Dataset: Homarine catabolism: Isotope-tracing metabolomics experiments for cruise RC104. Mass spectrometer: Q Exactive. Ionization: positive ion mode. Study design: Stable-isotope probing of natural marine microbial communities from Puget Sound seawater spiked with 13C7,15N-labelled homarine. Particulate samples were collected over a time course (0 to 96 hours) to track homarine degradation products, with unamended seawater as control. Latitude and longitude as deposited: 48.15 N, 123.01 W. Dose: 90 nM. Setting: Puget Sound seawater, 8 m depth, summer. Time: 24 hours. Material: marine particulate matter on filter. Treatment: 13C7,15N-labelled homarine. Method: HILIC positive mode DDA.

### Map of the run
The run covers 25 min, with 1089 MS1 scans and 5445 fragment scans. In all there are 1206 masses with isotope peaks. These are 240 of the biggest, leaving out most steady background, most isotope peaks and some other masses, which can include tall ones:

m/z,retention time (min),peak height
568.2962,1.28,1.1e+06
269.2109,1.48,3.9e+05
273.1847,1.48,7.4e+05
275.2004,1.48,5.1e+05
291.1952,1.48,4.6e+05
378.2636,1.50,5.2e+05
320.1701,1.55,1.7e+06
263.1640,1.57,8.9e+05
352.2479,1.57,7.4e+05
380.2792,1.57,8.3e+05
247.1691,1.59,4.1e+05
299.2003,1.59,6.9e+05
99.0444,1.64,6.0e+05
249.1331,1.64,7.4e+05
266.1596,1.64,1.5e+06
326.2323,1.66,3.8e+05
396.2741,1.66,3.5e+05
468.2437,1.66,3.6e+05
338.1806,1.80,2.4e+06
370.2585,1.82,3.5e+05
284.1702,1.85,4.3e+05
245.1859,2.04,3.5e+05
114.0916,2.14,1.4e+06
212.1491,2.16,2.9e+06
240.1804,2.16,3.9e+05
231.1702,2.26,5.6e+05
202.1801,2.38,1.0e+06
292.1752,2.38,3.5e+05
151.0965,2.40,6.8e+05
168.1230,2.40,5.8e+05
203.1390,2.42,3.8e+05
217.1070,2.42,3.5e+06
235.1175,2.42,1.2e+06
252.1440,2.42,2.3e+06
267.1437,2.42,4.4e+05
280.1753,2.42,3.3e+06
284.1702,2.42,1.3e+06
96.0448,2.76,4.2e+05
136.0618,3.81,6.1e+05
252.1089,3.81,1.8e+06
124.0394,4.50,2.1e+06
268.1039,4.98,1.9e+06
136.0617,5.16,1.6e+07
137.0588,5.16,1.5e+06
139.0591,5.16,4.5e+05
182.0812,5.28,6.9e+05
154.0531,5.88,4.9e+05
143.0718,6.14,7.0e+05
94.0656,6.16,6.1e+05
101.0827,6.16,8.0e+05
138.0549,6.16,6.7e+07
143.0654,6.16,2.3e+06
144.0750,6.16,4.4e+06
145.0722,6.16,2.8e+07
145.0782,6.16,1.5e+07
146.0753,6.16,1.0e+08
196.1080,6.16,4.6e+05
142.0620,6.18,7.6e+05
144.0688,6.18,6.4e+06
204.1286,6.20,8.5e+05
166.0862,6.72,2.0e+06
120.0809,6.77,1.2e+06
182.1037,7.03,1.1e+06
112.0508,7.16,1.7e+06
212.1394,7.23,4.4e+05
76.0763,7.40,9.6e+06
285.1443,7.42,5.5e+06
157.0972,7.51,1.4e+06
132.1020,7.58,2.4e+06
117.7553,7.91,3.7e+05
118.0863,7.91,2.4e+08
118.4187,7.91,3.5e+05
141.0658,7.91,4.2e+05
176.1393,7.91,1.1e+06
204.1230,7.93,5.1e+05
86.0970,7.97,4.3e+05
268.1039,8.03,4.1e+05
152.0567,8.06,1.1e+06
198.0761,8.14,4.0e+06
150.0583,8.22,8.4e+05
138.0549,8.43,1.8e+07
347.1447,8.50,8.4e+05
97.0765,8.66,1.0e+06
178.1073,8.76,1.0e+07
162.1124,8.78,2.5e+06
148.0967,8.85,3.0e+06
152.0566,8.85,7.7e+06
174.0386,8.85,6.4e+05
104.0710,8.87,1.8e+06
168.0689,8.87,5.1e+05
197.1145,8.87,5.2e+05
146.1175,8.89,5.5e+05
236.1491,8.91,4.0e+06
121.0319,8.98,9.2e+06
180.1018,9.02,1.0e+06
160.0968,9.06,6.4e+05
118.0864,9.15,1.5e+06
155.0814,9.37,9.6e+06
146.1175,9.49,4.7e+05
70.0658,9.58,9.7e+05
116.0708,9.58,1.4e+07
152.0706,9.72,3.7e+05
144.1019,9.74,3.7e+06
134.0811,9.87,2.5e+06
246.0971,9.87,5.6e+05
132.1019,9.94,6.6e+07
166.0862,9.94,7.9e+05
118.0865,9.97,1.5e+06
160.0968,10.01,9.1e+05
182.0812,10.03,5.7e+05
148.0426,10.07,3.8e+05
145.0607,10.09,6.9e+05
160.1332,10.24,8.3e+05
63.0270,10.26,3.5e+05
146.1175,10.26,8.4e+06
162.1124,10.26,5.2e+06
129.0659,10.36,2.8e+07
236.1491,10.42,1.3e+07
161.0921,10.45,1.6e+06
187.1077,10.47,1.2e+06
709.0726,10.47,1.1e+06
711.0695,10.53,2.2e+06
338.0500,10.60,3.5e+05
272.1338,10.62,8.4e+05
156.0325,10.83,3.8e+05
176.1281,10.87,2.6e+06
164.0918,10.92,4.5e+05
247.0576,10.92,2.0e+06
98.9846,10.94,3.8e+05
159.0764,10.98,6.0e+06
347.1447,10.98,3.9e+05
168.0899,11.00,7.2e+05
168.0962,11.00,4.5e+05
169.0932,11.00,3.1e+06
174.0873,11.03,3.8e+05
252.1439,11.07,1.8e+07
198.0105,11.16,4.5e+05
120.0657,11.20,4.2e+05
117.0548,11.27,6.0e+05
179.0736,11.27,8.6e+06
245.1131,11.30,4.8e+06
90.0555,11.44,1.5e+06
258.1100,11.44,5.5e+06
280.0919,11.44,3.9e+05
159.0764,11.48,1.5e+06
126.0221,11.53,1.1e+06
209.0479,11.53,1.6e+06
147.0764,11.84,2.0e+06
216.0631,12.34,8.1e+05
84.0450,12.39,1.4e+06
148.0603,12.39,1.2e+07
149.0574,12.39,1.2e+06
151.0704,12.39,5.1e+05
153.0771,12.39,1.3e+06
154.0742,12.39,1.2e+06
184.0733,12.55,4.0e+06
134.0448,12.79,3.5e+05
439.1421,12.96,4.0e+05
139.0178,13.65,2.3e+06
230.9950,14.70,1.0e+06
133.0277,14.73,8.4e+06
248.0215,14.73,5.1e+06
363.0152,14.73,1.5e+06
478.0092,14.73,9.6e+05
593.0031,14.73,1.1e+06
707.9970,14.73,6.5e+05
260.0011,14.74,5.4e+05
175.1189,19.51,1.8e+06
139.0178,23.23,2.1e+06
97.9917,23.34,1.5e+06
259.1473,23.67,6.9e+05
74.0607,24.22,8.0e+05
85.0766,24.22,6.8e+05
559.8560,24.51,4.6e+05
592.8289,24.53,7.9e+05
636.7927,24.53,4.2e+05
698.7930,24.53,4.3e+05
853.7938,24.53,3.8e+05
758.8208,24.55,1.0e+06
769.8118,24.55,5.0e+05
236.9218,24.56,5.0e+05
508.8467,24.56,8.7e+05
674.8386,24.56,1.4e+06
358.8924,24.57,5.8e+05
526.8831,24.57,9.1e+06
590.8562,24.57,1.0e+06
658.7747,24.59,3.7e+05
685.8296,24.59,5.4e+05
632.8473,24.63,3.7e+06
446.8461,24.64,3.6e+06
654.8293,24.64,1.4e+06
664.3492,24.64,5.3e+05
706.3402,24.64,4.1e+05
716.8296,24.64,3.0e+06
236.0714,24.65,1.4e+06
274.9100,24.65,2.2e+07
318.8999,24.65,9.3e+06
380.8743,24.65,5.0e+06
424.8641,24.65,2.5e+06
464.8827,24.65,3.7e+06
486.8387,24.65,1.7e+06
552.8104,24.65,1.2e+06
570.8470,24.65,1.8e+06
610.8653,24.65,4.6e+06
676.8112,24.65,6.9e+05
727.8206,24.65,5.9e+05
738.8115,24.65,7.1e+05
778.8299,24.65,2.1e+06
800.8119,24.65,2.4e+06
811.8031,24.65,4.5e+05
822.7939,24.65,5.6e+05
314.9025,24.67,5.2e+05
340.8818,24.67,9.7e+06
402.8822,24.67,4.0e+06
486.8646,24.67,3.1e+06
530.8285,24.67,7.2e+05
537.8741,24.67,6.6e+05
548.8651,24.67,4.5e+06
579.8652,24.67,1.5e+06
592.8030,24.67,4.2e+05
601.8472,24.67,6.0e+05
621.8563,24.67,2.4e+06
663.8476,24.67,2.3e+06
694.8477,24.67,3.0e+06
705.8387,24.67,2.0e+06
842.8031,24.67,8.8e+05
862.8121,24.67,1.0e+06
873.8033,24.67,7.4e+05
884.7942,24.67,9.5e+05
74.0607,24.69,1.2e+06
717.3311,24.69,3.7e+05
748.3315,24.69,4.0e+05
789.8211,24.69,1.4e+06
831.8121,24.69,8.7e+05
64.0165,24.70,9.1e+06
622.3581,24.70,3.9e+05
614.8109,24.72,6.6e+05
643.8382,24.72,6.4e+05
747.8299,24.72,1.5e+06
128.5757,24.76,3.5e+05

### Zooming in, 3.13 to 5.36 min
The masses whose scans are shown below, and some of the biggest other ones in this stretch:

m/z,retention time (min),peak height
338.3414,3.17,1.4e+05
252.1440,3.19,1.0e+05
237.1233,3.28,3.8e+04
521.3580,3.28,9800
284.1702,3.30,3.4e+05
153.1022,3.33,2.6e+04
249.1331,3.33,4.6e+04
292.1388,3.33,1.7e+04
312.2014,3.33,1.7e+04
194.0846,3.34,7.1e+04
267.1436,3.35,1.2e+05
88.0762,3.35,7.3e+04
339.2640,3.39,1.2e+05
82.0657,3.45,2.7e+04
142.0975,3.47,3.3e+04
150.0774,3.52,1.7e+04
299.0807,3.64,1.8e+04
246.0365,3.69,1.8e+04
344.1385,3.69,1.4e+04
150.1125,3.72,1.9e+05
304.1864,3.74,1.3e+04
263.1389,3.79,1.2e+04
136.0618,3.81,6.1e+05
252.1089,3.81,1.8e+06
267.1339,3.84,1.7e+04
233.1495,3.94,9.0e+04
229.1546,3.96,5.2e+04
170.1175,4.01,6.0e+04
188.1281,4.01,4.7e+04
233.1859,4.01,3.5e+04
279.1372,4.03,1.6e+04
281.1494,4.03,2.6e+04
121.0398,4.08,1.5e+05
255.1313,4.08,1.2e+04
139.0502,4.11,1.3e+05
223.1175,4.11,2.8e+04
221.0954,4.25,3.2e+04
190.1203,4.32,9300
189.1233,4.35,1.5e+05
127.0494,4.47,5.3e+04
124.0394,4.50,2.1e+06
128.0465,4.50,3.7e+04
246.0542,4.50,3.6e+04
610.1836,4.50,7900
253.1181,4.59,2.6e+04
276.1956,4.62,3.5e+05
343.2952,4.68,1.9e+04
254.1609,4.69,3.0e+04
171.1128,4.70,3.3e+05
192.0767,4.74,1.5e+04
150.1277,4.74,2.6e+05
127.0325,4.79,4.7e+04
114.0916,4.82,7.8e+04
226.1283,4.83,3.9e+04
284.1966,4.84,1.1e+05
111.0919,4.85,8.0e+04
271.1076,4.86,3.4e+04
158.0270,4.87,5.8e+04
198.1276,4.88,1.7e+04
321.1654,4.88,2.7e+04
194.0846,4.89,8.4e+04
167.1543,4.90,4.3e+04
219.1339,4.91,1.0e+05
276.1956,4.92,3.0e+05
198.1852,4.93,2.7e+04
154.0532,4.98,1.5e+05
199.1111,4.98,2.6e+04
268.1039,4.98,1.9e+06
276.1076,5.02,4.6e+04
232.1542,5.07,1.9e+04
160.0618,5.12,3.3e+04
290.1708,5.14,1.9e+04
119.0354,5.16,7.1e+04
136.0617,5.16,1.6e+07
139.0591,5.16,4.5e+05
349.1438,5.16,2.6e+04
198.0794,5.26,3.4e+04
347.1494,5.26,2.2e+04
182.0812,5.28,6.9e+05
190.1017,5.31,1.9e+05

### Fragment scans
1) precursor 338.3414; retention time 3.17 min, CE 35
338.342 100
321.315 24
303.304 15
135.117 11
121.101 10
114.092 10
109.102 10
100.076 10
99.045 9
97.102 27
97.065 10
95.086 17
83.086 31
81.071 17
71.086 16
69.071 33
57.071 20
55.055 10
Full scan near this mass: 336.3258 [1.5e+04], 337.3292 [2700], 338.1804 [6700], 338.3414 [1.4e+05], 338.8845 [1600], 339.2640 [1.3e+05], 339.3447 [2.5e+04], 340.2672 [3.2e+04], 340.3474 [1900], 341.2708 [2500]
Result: Likely formula C22H43NO ([M+H]+, ion C22H44NO+). Likely class: Fatty Acyls.
Fragment ions: 55.055: C4H7+; 57.071: C4H9+; 69.071: C5H9+; 71.086: C5H11+; 81.071: C6H9+; 83.086: C6H11+; 95.086: C7H11+; 97.065: C6H9O+; 97.102: C7H13+; 100.076: C5H10NO+; 109.102: C8H13+; 114.092: C6H12NO+; 121.101: C9H13+; 135.117: C10H15+; 321.315: C22H41O+ loss of NH3; 338.342: C22H44NO+ precursor

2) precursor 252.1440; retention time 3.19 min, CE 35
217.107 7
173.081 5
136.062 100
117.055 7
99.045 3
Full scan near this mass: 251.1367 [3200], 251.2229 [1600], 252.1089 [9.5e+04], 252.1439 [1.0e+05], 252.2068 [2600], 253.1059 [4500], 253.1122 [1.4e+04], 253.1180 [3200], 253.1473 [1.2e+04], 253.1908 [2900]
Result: The ion is C10H22NO6+. A better scan would help confirm this.

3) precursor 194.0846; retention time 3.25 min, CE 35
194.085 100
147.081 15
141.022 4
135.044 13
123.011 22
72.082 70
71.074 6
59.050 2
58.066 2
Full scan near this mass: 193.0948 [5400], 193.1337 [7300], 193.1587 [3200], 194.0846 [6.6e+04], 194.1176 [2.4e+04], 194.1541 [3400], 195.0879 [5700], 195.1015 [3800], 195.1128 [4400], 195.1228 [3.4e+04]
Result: Ion formula probably C7H16NO3S+.
Fragment ions: 72.082: C4H10N+ loss of C3H6O3S; 123.011: C3H7O3S+ loss of C4H9N; 194.085: C7H16NO3S+ precursor

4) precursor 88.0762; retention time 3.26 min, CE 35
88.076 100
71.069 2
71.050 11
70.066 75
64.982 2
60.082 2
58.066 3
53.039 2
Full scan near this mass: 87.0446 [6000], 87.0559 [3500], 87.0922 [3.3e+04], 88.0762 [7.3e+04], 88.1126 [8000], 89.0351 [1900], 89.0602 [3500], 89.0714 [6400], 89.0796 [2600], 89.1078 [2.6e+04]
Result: Losses from the precursor: NH3 to 71.050, H2O to 70.066. Small ions: 71.050 C4H7O+, 70.066 C4H8N+. Possible markers: 70.066 (proline immonium). No formula scored well. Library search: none.

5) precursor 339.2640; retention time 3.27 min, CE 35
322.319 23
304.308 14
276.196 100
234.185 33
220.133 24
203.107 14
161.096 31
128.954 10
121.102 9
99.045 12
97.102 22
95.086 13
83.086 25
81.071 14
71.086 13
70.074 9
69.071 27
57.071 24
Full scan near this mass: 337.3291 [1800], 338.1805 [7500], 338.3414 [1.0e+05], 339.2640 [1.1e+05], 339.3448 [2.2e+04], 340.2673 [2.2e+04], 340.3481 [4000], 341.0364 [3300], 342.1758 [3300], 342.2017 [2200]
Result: Small ions: 121.102 C9H13+, 99.045 C5H7O2+, 97.102 C7H13+, 95.086 C7H11+, 83.086 C6H11+, 81.071 C6H9+, 71.086 C5H11+. No formula scored well. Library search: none.

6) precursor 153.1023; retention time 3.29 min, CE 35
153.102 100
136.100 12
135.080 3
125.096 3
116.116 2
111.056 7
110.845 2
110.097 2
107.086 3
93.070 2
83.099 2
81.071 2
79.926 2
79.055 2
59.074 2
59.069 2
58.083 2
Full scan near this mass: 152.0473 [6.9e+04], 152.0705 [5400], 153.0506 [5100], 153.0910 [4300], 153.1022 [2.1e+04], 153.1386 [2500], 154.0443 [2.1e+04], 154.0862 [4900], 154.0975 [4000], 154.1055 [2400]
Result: Ion formula probably C8H13N2O+.
Chance of each structure for C8H12N2O [M+H]+: 0.10 5-methyl-4-(2-methylcyclopropyl)-1,3-oxazol-2-amine, Cc1oc(N)nc1C1CC1C; 0.90 not listed
Fragment ions: 79.055: C6H7+ loss of C2H6N2O; 81.071: C6H9+ loss of C2H4N2O; 93.070: C7H9+ loss of CH4N2O; 110.097: C7H12N+ loss of HNCO; 111.056: C5H7N2O+ loss of C3H6; 136.100: C8H12N2+•; 153.102: C8H13N2O+ precursor

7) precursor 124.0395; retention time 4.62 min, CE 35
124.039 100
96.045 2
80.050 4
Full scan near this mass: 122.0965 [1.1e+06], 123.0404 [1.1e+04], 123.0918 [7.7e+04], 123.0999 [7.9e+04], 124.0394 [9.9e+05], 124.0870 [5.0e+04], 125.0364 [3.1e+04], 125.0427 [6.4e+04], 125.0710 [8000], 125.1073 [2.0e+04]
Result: Likely formula C6H5NO2 ([M+H]+, ion C6H6NO2+). Likely class: Pyridines and derivatives.
Chance of each structure for C6H5NO2 [M+H]+: 0.32 nicotinic acid, O=C(O)c1cccnc1; 0.18 Isonicotinic acid, O=C(O)c1ccncc1; 0.50 not listed
Fragment ions: 80.050: C5H6N+ loss of CO2; 96.045: C5H6NO+ loss of CO; 124.039: C6H6NO2+ precursor

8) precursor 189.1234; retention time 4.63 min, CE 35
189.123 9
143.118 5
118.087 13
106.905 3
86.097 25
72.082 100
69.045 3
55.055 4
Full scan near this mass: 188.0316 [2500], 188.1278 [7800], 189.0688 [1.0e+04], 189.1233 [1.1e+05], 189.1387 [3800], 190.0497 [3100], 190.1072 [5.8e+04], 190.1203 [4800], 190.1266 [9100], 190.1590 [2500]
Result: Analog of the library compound (CCCC(NC(C)=O)C(=O)O); mass difference +29.0265, +CH3N. That gives C8H16N2O3 ([M+H]+). Treat the relationship as a lead only.
Fragment ions: 55.055: C4H7+ loss of C4H10N2O3; 72.082: C4H10N+ loss of C4H7NO3; 86.097: C5H12N+ loss of C3H5NO3; 118.087: C5H12NO2+ loss of C3H5NO; 143.118: C7H15N2O+ loss of CH2O2; 189.123: C8H17N2O3+ precursor

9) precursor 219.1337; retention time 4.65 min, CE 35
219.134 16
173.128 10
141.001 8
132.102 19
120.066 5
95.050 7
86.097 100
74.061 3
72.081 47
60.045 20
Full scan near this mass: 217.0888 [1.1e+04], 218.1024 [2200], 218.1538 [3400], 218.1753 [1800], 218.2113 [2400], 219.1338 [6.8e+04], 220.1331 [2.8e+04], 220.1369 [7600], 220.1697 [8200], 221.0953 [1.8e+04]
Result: Likely formula C9H18N2O4 ([M+H]+, ion C9H19N2O4+).
Fragment ions: 60.045: C2H6NO+ loss of C7H13NO3; 72.081: C4H10N+ loss of C5H9NO4; 86.097: C5H12N+ loss of C4H7NO4; 95.050: C6H7O+; 120.066: C4H10NO3+ loss of C5H9NO; 132.102: C6H14NO2+ loss of C3H5NO2; 173.128: C8H17N2O2+ loss of CH2O2; 219.134: C9H19N2O4+ precursor

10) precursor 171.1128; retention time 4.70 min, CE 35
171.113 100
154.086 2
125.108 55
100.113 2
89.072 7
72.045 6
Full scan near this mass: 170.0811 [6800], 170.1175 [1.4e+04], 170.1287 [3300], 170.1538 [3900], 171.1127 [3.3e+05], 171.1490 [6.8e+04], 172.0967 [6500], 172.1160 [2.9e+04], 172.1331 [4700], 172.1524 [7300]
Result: Likely formula C8H14N2O2 ([M+H]+, ion C8H15N2O2+). Likely class: Carboxylic acids and derivatives.
Fragment ions: 72.045: C3H6NO+ loss of C5H9NO; 89.072: C3H9N2O+ loss of C5H6O; 125.108: C7H13N2+ loss of CH2O2; 154.086: C8H12NO2+ loss of NH3; 171.113: C8H15N2O2+ precursor

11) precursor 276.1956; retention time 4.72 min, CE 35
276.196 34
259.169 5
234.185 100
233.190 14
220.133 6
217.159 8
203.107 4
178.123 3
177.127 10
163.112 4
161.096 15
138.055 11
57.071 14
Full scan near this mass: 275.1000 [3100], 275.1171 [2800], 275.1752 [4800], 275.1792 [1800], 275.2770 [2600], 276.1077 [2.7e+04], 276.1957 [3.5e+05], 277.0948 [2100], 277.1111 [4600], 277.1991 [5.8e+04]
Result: The ion is C17H26NO2+.
Chance of each structure for C17H25NO2 [M+H]+: 0.10 CC(C)(C)c1cc(C2CC(=O)N2)cc(C(C)(C)C)c1O (in silico); 0.03 3-(3,5-ditert-butyl-2-hydroxyphenyl)prop-2-enamide, CC(C)(C)c1cc(C=CC(N)=O)c(O)c(C(C)(C)C)c1; 0.87 not listed
Fragment ions: 57.071: C4H9+; 138.055: C7H8NO2+ loss of C10H18; 161.096: C11H13O+ loss of C6H13NO; 177.127: C12H17O+ loss of C5H9NO; 217.159: C15H21O+ loss of C2H5NO; 220.133: C13H18NO2+ loss of C4H8; 233.190: C16H25O+ loss of HNCO; 234.185: C15H24NO+ loss of C2H2O; 259.169: C17H23O2+ loss of NH3; 276.196: C17H26NO2+ precursor

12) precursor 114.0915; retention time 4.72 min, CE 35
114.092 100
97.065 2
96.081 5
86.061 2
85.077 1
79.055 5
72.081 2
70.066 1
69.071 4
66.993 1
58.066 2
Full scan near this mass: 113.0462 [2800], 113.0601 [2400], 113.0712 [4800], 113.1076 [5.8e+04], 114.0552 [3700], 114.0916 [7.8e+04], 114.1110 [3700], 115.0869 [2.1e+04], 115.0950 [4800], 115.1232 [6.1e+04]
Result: The ion is C6H12NO+.
Fragment ions: 58.066: C3H8N+ loss of C3H4O; 69.071: C5H9+ loss of CH3NO; 70.066: C4H8N+ loss of C2H4O; 72.081: C4H10N+ loss of C2H2O; 79.055: C6H7+ loss of H2O + NH3; 86.061: C4H8NO+ loss of C2H4; 96.081: C6H10N+ loss of H2O; 97.065: C6H9O+ loss of NH3; 114.092: C6H12NO+ precursor

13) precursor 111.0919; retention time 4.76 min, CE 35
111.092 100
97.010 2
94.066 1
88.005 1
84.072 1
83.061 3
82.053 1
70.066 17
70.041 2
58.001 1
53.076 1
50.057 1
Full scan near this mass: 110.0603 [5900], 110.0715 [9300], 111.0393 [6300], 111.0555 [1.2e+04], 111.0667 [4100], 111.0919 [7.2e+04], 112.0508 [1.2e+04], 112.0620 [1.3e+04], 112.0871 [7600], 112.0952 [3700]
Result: The ion is C6H11N2+.
Fragment ions: 70.066: C4H8N+ loss of C2H3N; 83.061: C4H7N2+ loss of C2H4; 94.066: C6H8N+ loss of NH3; 111.092: C6H11N2+ precursor

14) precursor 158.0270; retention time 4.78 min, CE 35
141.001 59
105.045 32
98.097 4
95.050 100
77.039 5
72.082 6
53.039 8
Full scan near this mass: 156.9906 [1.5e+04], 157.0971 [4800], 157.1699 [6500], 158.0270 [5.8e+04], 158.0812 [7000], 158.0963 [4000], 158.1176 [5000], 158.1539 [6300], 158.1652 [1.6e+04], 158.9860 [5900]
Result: The ion is C6H8NO2S+.
Fragment ions: 53.039: C4H5+ loss of C2H3NO2S; 77.039: C6H5+ loss of H3NO2S; 95.050: C6H7O+ loss of HNOS; 141.001: C6H5O2S+ loss of NH3

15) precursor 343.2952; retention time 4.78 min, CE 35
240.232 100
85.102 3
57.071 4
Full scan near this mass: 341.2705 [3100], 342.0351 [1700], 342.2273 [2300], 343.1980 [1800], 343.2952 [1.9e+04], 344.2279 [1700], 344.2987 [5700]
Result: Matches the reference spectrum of Lauramidopropyl betaine. Formula C19H38N2O3, ion [M+H]+, structure CCCCCCCCCCCC(=O)NCCC[N+](C)(C)CC(=O)[O-]. Chain isomers are possible. Class: Organic acids and derivatives / Carboxylic acids and derivatives.
Fragment ions: 57.071: C4H9+; 85.102: C6H13+; 240.232: C15H30NO+ loss of C4H9NO2

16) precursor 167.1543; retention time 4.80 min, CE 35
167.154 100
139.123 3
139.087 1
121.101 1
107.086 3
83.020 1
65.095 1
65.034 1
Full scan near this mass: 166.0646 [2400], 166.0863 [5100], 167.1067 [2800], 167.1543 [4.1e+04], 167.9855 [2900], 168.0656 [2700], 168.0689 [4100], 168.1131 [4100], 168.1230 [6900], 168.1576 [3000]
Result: The ion is C10H19N2+.
Fragment ions: 107.086: C8H11+ loss of C2H8N2; 121.101: C9H13+ loss of CH6N2; 139.123: C8H15N2+ loss of C2H4; 167.154: C10H19N2+ precursor

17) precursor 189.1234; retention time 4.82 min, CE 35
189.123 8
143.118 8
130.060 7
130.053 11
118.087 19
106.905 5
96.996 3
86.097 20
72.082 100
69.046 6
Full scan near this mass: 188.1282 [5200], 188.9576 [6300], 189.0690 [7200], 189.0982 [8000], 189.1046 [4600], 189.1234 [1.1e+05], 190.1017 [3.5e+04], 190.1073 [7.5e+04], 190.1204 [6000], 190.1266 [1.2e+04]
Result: Likely formula C8H16N2O3 ([M+H]+, ion C8H17N2O3+).
Fragment ions: 69.046: C3H5N2+ loss of C5H12O3; 72.082: C4H10N+ loss of C4H7NO3; 86.097: C5H12N+ loss of C3H5NO3; 118.087: C5H12NO2+ loss of C3H5NO; 143.118: C7H15N2O+ loss of CH2O2; 189.123: C8H17N2O3+ precursor

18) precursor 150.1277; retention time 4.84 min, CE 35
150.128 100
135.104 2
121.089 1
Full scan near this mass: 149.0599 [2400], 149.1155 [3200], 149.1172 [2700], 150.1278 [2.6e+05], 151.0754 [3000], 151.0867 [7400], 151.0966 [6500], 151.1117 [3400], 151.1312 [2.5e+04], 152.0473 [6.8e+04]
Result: The ion is C10H16N+.
Fragment ions: 121.089: C8H11N+•; 135.104: C9H13N+•; 150.128: C10H16N+ precursor

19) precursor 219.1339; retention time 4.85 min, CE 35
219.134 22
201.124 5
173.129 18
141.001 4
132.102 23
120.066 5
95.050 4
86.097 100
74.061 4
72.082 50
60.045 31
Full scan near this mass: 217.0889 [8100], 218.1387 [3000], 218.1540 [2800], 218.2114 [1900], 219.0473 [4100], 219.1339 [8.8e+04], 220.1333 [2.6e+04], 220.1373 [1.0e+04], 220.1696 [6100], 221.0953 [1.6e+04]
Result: Likely formula C9H18N2O4 ([M+H]+, ion C9H19N2O4+).
Fragment ions: 60.045: C2H6NO+ loss of C7H13NO3; 72.082: C4H10N+ loss of C5H9NO4; 86.097: C5H12N+ loss of C4H7NO4; 120.066: C4H10NO3+ loss of C5H9NO; 132.102: C6H14NO2+ loss of C3H5NO2; 173.129: C8H17N2O2+ loss of CH2O2; 201.124: C9H17N2O3+ loss of H2O; 219.134: C9H19N2O4+ precursor

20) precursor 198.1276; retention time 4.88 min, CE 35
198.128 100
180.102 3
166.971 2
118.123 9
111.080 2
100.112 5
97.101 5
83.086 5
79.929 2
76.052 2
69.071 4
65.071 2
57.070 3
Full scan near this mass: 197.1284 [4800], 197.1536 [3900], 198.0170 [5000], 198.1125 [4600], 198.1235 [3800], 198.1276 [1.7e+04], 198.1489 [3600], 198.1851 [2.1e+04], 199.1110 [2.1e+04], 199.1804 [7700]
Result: The ion is C14H16N+. A better scan would help confirm this. The spectrum may be mixed.

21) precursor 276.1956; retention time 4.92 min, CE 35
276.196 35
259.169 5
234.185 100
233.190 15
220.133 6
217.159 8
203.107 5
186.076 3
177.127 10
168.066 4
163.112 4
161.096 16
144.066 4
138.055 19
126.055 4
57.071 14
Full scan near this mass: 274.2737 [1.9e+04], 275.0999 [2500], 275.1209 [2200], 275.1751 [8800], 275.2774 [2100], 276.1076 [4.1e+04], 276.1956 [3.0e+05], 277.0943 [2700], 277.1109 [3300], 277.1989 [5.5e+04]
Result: The ion is C17H26NO2+.
Chance of each structure for C17H25NO2 [M+H]+: 0.10 CC(C)(C)c1cc(C2CC(=O)N2)cc(C(C)(C)C)c1O (in silico); 0.03 3-(3,5-ditert-butyl-2-hydroxyphenyl)prop-2-enamide, CC(C)(C)c1cc(C=CC(N)=O)c(O)c(C(C)(C)C)c1; 0.87 not listed
Fragment ions: 57.071: C4H9+; 126.055: C6H8NO2+ loss of C11H18; 138.055: C7H8NO2+ loss of C10H18; 161.096: C11H13O+ loss of C6H13NO; 177.127: C12H17O+ loss of C5H9NO; 203.107: C13H15O2+ loss of C4H11N; 217.159: C15H21O+ loss of C2H5NO; 220.133: C13H18NO2+ loss of C4H8; 233.190: C16H25O+ loss of HNCO; 234.185: C15H24NO+ loss of C2H2O; 276.196: C17H26NO2+ precursor

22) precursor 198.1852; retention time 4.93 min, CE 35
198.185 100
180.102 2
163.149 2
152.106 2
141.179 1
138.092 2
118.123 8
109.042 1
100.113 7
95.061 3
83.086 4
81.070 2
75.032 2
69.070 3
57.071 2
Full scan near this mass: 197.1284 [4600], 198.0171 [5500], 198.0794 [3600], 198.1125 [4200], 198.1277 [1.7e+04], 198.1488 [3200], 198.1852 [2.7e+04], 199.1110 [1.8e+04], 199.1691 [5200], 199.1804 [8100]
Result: The ion is C12H24NO+.
Fragment ions: 57.071: C4H9+ loss of C8H15NO; 69.070: C5H9+ loss of C7H15NO; 81.070: C6H9+ loss of C6H15NO; 83.086: C6H11+ loss of C6H13NO; 100.113: C6H14N+ loss of C6H10O; 118.123: C6H16NO+ loss of C6H8; 163.149: C12H19+ loss of H2O + NH3; 198.185: C12H24NO+ precursor

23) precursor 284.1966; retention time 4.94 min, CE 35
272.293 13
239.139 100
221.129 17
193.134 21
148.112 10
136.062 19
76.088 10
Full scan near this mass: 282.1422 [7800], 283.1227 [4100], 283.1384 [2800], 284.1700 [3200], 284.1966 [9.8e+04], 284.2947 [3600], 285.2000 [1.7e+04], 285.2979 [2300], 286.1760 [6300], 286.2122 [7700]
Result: Ion formula probably C14H26N3O3+.
Fragment ions: 148.112: C10H14N+ loss of C4H12N2O3; 193.134: C11H17N2O+ loss of C3H9NO2; 221.129: C12H17N2O2+; 239.139: C12H19N2O3+ loss of C2H7N

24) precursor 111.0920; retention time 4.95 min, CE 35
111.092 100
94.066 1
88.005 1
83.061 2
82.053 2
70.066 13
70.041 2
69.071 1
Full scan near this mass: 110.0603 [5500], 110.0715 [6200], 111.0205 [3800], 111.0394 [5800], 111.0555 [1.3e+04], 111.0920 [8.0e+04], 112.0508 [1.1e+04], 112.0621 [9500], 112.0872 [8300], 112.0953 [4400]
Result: The ion is C6H11N2+.
Fragment ions: 69.071: C5H9+ loss of CH2N2; 70.066: C4H8N+ loss of C2H3N; 83.061: C4H7N2+ loss of C2H4; 94.066: C6H8N+ loss of NH3; 111.092: C6H11N2+ precursor

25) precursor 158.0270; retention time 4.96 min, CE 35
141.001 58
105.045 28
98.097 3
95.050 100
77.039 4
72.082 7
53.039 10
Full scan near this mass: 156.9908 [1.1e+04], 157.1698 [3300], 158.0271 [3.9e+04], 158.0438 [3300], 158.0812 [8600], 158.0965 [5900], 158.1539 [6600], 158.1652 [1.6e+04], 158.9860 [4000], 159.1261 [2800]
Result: Level 2: Benzenesulfonamide | C6H7NO2S | [M+H]+ | N=S(=O)(O)c1ccccc1.
Fragment ions: 53.039: C4H5+ loss of C2H3NO2S; 77.039: C6H5+ phenyl; 95.050: C6H7O+ loss of HNOS; 141.001: C6H5O2S+ loss of NH3

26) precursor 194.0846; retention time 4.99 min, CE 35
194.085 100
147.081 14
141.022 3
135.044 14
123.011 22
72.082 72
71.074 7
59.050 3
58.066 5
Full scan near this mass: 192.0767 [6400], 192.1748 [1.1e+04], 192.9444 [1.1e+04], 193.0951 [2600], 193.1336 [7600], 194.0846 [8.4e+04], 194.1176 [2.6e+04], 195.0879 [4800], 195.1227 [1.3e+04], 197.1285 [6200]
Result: Ion formula probably C7H16NO3S+.
Fragment ions: 58.066: C3H8N+ loss of C4H8O3S; 59.050: C3H7O+ loss of C4H9NO2S; 72.082: C4H10N+ loss of C3H6O3S; 123.011: C3H7O3S+ loss of C4H9N; 194.085: C7H16NO3S+ precursor

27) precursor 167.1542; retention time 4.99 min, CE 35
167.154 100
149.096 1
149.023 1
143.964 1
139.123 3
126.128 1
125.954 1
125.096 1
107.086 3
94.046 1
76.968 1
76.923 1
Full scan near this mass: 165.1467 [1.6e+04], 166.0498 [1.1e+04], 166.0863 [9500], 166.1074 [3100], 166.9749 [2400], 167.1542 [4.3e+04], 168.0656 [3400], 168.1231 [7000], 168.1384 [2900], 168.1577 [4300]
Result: Ion formula probably C10H19N2+.

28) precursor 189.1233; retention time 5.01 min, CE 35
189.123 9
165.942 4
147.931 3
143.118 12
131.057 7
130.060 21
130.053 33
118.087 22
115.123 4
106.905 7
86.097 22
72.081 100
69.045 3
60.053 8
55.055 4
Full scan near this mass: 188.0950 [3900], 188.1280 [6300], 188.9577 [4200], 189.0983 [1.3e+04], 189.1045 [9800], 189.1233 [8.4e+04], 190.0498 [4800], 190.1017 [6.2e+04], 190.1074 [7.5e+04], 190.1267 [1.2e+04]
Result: Likely formula C8H16N2O3 ([M+H]+, ion C8H17N2O3+). Likely class: Carboxylic acids and derivatives.
Fragment ions: 72.081: C4H10N+ loss of C4H7NO3; 86.097: C5H12N+ loss of C3H5NO3; 118.087: C5H12NO2+ loss of C3H5NO; 143.118: C7H15N2O+ loss of CH2O2; 189.123: C8H17N2O3+ precursor

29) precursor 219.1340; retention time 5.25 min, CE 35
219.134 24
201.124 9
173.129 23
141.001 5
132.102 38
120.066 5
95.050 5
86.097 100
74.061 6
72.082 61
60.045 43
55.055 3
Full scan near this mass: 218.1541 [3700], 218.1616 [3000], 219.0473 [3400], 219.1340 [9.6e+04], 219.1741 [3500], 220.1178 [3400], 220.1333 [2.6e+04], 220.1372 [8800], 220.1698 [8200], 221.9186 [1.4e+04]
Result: Likely formula C9H18N2O4 ([M+H]+, ion C9H19N2O4+). Likely class: Carboxylic acids and derivatives.
Fragment ions: 60.045: C2H6NO+ loss of C7H13NO3; 72.082: C4H10N+ loss of C5H9NO4; 74.061: C3H8NO+ loss of C6H11NO3; 86.097: C5H12N+ loss of C4H7NO4; 95.050: C6H7O+; 120.066: C4H10NO3+ loss of C5H9NO; 132.102: C6H14NO2+ loss of C3H5NO2; 173.129: C8H17N2O2+ loss of CH2O2; 201.124: C9H17N2O3+ loss of H2O; 219.134: C9H19N2O4+ precursor

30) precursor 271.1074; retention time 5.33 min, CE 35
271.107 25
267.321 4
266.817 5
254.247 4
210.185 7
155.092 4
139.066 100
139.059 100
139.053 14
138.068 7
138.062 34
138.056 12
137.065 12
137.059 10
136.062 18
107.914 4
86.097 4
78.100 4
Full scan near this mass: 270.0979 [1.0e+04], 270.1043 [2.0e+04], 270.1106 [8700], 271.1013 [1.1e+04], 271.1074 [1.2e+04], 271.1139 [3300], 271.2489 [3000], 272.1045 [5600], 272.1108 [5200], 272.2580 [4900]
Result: Losses from the precursor: C5H8O4 to 139.066. Small ions: 136.062 C5H6N5+. Possible markers: 136.062 (protonated adenine). No formula scored well. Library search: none. The spectrum may be mixed.

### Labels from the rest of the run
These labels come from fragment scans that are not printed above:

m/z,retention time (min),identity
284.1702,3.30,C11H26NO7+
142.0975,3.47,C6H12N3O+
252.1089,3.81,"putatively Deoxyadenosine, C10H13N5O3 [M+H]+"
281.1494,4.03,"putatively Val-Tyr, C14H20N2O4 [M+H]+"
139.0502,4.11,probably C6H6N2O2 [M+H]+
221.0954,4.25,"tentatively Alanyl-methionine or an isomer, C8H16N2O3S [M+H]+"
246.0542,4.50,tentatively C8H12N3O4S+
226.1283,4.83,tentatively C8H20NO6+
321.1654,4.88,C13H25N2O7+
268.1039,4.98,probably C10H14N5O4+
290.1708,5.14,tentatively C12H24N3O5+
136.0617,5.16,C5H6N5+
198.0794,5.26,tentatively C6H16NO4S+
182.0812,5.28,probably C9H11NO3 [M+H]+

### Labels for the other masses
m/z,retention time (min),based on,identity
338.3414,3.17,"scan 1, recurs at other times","probably C22H43NO [M+H]+ (perhaps background, or a peak's tail)"
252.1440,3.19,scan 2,probably C10H22NO6+
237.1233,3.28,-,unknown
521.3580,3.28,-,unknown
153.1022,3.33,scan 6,tentatively C8H13N2O+
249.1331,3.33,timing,probably [M+H-H2O]+ of the molecule that gives 284.1702 (C11H22O7)
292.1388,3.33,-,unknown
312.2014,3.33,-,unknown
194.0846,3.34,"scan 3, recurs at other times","tentatively C7H16NO3S+ (perhaps background, or a peak's tail)"
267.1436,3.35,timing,probably [M+H]+ of the molecule that gives 284.1702 (C11H22O7)
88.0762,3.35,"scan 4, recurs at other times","unknown (perhaps background, or a peak's tail)"
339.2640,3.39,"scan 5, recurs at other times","unknown (perhaps background, or a peak's tail)"
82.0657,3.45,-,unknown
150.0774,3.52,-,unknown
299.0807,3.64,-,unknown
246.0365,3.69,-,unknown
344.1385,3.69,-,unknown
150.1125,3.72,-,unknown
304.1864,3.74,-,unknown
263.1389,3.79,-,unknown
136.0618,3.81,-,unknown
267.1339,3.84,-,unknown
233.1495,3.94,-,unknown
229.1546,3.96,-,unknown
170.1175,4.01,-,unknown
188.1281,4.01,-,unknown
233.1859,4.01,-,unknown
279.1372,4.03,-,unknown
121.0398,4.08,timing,probably [M+H-H2O]+ of the molecule that gives 139.0502 (C6H6N2O2)
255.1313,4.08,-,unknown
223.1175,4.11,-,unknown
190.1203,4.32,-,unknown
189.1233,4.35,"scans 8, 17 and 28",probably C8H16N2O3 [M+H]+
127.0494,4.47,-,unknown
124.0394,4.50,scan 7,probably C6H5NO2 [M+H]+
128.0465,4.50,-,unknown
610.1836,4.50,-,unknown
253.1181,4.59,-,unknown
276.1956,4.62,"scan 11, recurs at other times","C17H26NO2+ (perhaps background, or a peak's tail)"
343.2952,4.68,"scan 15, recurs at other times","putatively Lauramidopropyl betaine or an isomer, C19H38N2O3 [M+H]+, usually a lab contaminant (perhaps background, or a peak's tail)"
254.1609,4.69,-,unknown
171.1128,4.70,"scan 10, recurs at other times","probably C8H14N2O2 [M+H]+ (perhaps background, or a peak's tail)"
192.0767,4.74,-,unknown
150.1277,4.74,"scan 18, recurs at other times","C10H16N+ (perhaps background, or a peak's tail)"
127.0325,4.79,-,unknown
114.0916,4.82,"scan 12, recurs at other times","C6H12NO+ (perhaps background, or a peak's tail)"
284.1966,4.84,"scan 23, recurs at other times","tentatively C14H26N3O3+ (perhaps background, or a peak's tail)"
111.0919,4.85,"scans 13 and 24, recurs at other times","C6H11N2+ (perhaps background, or a peak's tail)"
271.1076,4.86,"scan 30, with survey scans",probably an isotope peak of 268.1039
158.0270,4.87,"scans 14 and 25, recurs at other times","putatively Benzenesulfonamide, C6H7NO2S [M+H]+ (perhaps background, or a peak's tail)"
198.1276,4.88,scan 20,probably C14H16N+ (the spectrum may be mixed)
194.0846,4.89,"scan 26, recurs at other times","tentatively C7H16NO3S+ (perhaps background, or a peak's tail)"
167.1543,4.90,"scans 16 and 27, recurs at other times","C10H19N2+ (perhaps background, or a peak's tail)"
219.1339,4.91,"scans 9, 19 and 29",probably C9H18N2O4 [M+H]+
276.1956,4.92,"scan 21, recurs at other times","C17H26NO2+ (perhaps background, or a peak's tail)"
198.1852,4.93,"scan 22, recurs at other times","C12H24NO+ (perhaps background, or a peak's tail)"
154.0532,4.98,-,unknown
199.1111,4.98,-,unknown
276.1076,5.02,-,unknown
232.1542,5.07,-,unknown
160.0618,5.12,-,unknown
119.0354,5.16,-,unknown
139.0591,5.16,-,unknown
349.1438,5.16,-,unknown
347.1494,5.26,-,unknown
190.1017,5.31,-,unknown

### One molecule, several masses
- At 3.30 min, 3 masses probably come from one molecule, C11H22O7: 284.1702 [M+NH4]+, 267.1436 [M+H]+ and 249.1331 [M+H-H2O]+.
- At 4.11 min, 2 masses probably come from one molecule, C6H6N2O2: 139.0502 [M+H]+ and 121.0398 [M+H-H2O]+.